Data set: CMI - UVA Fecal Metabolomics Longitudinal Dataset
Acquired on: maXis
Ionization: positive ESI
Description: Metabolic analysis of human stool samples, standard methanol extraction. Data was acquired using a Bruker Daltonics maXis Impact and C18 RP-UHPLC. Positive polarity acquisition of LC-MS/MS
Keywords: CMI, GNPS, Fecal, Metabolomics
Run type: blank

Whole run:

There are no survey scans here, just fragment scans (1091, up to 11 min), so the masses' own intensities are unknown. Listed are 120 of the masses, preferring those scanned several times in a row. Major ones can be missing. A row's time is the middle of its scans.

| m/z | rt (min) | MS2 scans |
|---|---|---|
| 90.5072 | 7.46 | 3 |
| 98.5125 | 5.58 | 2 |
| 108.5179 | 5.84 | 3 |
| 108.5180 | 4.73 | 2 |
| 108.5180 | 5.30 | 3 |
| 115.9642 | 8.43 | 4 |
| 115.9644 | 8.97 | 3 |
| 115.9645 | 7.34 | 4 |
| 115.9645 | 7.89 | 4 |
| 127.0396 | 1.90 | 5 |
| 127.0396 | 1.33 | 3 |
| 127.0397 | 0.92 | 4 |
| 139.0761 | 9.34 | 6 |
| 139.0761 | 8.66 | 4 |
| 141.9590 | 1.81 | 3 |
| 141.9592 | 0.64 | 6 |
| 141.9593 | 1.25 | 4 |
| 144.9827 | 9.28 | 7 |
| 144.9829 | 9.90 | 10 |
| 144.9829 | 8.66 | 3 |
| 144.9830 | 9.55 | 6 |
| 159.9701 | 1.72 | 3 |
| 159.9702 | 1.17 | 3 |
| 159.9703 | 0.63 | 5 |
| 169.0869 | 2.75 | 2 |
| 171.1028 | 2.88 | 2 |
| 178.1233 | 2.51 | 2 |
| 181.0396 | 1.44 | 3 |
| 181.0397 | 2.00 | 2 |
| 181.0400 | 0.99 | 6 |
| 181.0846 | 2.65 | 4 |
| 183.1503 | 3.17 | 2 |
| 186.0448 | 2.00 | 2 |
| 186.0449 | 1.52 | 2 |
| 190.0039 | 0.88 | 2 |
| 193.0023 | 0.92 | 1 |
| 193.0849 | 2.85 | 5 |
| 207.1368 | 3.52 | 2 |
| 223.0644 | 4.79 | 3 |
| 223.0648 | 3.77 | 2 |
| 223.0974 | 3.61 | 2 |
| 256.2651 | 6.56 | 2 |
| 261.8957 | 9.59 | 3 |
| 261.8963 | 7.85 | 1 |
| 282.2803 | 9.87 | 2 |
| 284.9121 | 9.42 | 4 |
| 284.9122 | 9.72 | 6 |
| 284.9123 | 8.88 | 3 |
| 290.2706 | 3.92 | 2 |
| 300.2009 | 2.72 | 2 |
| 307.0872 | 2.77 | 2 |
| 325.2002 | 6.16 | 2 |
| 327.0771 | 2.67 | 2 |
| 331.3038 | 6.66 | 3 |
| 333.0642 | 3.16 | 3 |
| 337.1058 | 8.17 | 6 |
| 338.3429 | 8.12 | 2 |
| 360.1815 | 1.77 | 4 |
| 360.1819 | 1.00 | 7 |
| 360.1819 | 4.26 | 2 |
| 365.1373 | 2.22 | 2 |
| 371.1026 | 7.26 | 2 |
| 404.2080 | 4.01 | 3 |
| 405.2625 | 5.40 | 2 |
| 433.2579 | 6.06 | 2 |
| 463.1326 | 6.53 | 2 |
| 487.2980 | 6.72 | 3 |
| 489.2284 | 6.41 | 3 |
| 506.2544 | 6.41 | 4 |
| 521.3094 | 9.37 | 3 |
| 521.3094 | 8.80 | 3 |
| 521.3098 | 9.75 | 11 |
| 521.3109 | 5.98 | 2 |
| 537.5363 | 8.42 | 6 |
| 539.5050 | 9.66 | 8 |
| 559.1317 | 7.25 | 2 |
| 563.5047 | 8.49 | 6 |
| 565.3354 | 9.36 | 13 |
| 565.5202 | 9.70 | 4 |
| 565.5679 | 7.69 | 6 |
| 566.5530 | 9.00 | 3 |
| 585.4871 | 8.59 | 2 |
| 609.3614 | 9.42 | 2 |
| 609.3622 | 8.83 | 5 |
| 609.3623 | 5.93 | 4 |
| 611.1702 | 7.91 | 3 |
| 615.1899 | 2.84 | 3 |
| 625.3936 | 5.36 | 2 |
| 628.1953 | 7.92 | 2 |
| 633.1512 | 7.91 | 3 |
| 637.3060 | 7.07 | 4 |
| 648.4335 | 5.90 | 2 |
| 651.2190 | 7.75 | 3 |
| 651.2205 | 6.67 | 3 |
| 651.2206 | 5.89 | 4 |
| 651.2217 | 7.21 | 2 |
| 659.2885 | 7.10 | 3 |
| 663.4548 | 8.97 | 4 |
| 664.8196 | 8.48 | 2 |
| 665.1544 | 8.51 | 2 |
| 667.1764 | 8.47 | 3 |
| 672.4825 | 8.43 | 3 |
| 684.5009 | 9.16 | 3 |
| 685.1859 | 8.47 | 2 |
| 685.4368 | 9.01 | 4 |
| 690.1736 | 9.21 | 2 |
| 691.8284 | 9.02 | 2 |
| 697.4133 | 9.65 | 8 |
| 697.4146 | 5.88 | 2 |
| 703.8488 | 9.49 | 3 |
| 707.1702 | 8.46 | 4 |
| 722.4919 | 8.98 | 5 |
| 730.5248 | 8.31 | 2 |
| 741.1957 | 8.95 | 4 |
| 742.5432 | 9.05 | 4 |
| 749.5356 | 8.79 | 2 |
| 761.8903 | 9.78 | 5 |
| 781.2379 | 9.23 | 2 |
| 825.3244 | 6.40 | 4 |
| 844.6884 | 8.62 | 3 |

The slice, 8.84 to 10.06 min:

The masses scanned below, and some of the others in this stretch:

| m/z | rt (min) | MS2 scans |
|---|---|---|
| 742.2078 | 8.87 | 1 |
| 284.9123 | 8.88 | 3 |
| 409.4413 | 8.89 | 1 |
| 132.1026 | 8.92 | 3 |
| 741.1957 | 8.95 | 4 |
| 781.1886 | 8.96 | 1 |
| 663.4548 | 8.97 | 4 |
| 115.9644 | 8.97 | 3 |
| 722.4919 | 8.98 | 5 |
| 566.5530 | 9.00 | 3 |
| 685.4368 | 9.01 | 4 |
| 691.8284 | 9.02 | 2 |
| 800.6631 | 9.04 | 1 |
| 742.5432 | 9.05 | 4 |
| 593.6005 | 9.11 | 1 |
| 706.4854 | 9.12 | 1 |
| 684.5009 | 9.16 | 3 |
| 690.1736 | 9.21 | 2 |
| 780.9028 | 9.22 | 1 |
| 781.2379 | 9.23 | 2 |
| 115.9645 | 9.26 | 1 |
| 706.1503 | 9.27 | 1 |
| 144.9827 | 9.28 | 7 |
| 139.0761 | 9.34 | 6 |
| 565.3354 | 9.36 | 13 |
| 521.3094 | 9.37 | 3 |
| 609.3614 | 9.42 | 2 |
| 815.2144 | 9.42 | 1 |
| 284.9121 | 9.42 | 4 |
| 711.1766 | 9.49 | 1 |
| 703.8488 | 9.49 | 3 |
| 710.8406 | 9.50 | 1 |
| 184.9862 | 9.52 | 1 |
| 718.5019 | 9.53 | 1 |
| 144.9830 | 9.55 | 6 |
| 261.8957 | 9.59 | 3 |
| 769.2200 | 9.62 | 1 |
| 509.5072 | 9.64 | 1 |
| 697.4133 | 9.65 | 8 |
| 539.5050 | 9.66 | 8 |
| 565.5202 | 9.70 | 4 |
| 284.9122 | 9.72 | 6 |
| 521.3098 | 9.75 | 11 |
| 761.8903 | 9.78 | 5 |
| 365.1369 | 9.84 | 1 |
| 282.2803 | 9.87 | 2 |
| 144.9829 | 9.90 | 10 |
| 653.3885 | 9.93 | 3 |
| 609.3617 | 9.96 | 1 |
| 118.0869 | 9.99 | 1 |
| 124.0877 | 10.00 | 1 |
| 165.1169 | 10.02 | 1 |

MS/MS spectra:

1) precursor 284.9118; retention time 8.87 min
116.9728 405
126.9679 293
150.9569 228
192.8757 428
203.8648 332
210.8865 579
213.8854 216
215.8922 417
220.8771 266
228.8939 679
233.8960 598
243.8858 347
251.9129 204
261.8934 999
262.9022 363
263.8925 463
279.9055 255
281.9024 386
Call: Unknown.

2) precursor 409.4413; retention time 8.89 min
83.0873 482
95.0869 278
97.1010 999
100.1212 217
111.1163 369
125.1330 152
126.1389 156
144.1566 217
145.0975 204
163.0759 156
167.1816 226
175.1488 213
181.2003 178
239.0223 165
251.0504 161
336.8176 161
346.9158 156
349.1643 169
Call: Best ion formula, uncertain: C28H57O+. Much of the strong signal is not assigned to this ion.

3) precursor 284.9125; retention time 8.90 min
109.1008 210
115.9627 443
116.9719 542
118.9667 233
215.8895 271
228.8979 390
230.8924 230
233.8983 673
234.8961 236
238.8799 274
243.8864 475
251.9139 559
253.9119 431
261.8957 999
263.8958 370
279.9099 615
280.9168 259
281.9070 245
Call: Not annotated.

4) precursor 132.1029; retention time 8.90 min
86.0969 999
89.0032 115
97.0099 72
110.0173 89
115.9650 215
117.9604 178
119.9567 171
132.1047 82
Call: [M+H]+ of C6H13NO2; a weak lead is Leucine, CC(C)CC(N)C(=O)O or something close to it. Class: Carboxylic acids and derivatives.
Assigned peaks: m/z 86.0969 C5H12N+ loss of CH2O2

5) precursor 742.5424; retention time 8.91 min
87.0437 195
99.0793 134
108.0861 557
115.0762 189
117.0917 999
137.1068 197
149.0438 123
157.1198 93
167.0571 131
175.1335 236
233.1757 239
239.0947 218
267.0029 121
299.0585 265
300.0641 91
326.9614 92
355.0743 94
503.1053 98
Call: Small ions: 137.1068 C8H13N2+, 117.0917 C6H13O2+, 115.0762 C6H11O2+, 87.0437 C4H7O2+.

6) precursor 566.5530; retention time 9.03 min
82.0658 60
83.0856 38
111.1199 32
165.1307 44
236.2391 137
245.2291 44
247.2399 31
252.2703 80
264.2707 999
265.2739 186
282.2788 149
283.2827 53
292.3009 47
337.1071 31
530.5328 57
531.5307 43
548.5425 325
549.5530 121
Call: Cer 18:1;O2/18:0, C36H71NO3, [M+H]+; ceramide by its class-specific fragments.
Assigned peaks: m/z 548.5425 C36H70NO2+ loss of H2O; m/z 530.5328 C36H68NO+ loss of 2 H2O; m/z 292.3009 C20H38N+; m/z 282.2788 C18H36NO+; m/z 82.0658 C5H8N+

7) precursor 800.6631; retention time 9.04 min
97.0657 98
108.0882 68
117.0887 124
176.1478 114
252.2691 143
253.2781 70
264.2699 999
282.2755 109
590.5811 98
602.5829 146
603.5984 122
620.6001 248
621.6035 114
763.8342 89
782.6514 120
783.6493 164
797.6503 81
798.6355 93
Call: Probably HexCer 40:1;O3, C46H89NO9, as [M+H]+.
Assigned peaks: m/z 782.6514 C46H88NO8+ loss of H2O; m/z 620.6001 C40H78NO3+ loss of C6H12O6; m/z 264.2699 C18H34N+; m/z 252.2691 C17H34N+; m/z 97.0657 C6H9O+

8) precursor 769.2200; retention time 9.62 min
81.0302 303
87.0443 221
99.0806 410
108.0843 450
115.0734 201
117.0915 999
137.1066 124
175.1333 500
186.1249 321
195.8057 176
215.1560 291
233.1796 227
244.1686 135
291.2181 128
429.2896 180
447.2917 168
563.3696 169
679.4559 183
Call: Small ions: 137.1066 C8H13N2+, 117.0915 C6H13O2+, 87.0443 C4H7O2+.

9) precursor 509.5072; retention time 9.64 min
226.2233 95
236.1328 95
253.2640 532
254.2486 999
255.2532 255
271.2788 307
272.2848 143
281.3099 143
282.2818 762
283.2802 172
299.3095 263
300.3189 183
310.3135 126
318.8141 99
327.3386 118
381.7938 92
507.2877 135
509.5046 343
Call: Best ion formula, uncertain: C32H65N2O2+. This scan alone may not settle the call.

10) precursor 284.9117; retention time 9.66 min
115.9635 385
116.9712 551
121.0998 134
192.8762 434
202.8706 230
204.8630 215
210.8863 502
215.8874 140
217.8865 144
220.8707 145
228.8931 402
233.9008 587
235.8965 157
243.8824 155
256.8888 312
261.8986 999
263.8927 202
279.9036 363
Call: Reads as inorganic or metal-containing ion. This scan alone may not settle the call.

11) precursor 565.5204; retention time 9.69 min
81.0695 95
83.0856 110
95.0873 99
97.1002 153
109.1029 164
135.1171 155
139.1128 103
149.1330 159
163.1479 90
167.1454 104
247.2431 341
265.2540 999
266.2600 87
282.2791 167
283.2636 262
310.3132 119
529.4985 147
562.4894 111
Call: Composition C36H69O4+; not identified further.
Assigned peaks: m/z 529.4985 C36H65O2+ loss of 2 H2O; m/z 283.2636 C18H35O2+; m/z 265.2540 C18H33O+; m/z 247.2431 C18H31+; m/z 163.1479 C12H19+; m/z 149.1330 C11H17+; m/z 135.1171 C10H15+; m/z 97.1002 C7H13+; m/z 83.0856 C6H11+; m/z 81.0695 C6H9+

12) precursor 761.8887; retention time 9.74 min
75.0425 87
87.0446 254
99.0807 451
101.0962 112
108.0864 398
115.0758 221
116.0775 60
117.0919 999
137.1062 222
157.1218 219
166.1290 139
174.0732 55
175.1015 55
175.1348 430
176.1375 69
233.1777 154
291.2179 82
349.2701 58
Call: Small ions: 117.0919 C6H13O2+, 115.0758 C6H11O2+, 87.0446 C4H7O2+.

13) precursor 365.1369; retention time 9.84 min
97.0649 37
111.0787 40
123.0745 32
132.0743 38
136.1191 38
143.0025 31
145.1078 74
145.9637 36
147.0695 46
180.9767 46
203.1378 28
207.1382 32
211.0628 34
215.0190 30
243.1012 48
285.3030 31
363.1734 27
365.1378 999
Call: Best ion formula, uncertain: C20H22NaO5+. This scan alone may not settle the call.

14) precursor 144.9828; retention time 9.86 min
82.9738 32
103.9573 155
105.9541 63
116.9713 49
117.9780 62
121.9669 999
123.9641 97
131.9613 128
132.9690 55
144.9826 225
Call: Reads as inorganic or metal-containing ion.

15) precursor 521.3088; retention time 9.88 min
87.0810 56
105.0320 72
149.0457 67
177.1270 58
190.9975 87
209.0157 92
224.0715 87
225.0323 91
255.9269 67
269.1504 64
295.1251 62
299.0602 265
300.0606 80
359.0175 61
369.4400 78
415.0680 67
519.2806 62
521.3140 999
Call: Small ions: 87.0810 C5H11O+.

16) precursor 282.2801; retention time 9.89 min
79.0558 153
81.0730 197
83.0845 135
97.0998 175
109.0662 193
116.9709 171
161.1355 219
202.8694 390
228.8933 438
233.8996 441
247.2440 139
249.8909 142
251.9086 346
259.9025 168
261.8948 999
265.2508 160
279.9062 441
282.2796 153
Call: Best ion formula, uncertain: C18H36NO+. Much of the strong signal is not assigned to this ion.

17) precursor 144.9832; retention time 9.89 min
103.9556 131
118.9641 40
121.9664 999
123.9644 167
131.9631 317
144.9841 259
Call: Reads as inorganic or metal-containing ion.

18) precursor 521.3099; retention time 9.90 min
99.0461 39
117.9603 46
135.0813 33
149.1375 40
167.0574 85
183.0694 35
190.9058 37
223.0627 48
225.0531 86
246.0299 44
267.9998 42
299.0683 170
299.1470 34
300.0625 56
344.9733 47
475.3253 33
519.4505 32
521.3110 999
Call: Small ions: 135.0813 C9H11O+.

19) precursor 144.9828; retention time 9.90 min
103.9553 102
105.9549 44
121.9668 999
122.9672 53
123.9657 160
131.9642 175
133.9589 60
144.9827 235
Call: Reads as inorganic or metal-containing ion. This scan alone may not settle the call.

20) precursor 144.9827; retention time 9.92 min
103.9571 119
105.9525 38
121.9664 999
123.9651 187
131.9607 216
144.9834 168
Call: Reads as inorganic or metal-containing ion.

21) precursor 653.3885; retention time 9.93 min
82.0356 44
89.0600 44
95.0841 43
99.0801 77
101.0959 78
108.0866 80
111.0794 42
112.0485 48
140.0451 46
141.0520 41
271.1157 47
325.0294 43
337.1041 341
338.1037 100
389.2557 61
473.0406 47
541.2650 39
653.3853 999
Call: Small ions: 140.0451 C5H6N3O2+, 89.0600 C4H9O2+.

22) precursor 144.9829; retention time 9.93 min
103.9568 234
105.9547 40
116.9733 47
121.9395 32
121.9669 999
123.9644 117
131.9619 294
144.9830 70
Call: Reads as inorganic or metal-containing ion.

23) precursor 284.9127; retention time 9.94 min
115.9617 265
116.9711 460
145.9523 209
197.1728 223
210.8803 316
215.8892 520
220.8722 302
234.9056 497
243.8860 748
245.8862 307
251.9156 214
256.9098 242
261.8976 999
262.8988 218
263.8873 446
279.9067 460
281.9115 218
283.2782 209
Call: Reads as inorganic or metal-containing ion. This scan alone may not settle the call.

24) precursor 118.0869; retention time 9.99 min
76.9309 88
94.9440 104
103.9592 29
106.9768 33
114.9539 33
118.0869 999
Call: Best ion formula, uncertain: C5H12NO2+. This scan alone may not settle the call.

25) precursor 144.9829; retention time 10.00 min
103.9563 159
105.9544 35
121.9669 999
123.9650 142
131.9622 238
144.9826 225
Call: Best ion formula, uncertain: C5H2N2NaS+. The call may need more than this one scan. Much of the strong signal is not assigned to this ion.

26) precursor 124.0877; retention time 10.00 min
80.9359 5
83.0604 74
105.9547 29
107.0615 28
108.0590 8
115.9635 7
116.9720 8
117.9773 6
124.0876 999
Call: Composition C6H10N3+; not identified further. This scan alone may not settle the call.
Assigned peaks: m/z 124.0876 C6H10N3+ precursor; m/z 83.0604 C4H7N2+ loss of C2H3N

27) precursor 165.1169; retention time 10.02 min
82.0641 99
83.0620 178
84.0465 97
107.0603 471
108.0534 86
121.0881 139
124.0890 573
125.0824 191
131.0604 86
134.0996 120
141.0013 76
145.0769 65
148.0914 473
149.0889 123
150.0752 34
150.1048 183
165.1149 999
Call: Unassigned.

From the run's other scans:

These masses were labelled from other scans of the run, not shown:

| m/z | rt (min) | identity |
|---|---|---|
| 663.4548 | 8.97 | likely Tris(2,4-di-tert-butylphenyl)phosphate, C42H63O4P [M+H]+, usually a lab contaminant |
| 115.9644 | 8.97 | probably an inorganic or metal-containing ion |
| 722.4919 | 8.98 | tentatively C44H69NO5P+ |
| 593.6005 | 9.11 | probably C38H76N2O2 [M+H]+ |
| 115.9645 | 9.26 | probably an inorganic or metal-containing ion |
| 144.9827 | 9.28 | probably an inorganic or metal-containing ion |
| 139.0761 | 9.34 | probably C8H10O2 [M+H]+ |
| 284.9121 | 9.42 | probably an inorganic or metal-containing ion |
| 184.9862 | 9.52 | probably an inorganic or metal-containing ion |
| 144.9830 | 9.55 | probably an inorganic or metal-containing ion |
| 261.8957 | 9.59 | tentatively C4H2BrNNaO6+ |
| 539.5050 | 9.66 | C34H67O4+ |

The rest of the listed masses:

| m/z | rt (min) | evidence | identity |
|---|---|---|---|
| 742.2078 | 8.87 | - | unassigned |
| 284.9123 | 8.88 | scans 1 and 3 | unassigned |
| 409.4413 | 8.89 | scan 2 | tentatively C28H57O+ (the spectrum may be mixed) |
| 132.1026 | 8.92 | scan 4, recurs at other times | tentatively Leucine or an isomer, C6H13NO2 [M+H]+ (perhaps background, or a peak's tail) |
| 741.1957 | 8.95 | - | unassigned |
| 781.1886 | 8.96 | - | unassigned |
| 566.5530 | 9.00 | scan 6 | Cer 18:1;O2/18:0, C36H71NO3 [M+H]+ |
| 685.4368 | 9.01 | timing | probably [M+Na]+ of the molecule that gives 663.4548 (likely Tris(2,4-di-tert-butylphenyl)phosphate), usually a lab contaminant |
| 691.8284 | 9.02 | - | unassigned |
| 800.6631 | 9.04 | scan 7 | likely HexCer 40:1;O3, C46H89NO9 [M+H]+ |
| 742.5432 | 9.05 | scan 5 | unassigned |
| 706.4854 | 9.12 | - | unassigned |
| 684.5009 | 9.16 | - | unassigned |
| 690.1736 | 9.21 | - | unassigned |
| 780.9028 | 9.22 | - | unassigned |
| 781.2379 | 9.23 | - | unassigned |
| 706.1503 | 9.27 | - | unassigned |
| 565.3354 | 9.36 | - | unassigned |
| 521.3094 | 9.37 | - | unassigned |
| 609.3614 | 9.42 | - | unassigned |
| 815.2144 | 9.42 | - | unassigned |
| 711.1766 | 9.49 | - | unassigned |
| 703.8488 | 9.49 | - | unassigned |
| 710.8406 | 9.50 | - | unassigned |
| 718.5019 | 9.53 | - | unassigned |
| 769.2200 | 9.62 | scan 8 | unassigned |
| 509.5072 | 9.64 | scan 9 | tentatively C32H65N2O2+ |
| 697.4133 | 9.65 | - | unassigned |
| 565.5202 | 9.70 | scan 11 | C36H69O4+ |
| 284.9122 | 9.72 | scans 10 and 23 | probably an inorganic or metal-containing ion |
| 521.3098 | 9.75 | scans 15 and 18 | unassigned |
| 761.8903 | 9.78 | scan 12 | unassigned |
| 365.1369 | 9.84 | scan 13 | tentatively C20H22NaO5+ |
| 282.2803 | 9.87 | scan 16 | tentatively C18H36NO+ (the spectrum may be mixed) |
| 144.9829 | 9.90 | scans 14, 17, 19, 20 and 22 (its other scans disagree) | probably an inorganic or metal-containing ion |
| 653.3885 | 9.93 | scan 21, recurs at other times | unassigned (perhaps background, or a peak's tail) |
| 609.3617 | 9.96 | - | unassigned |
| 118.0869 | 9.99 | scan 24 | tentatively C5H12NO2+ |
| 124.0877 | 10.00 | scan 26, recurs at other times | probably C6H10N3+ (perhaps background, or a peak's tail) |
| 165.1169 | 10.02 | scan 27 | unassigned |

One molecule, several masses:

- At 8.97 min, 2 masses probably come from one molecule, likely Tris(2,4-di-tert-butylphenyl)phosphate (C42H63O4P), usually a lab contaminant: 663.4548 [M+H]+ and 685.4368 [M+Na]+.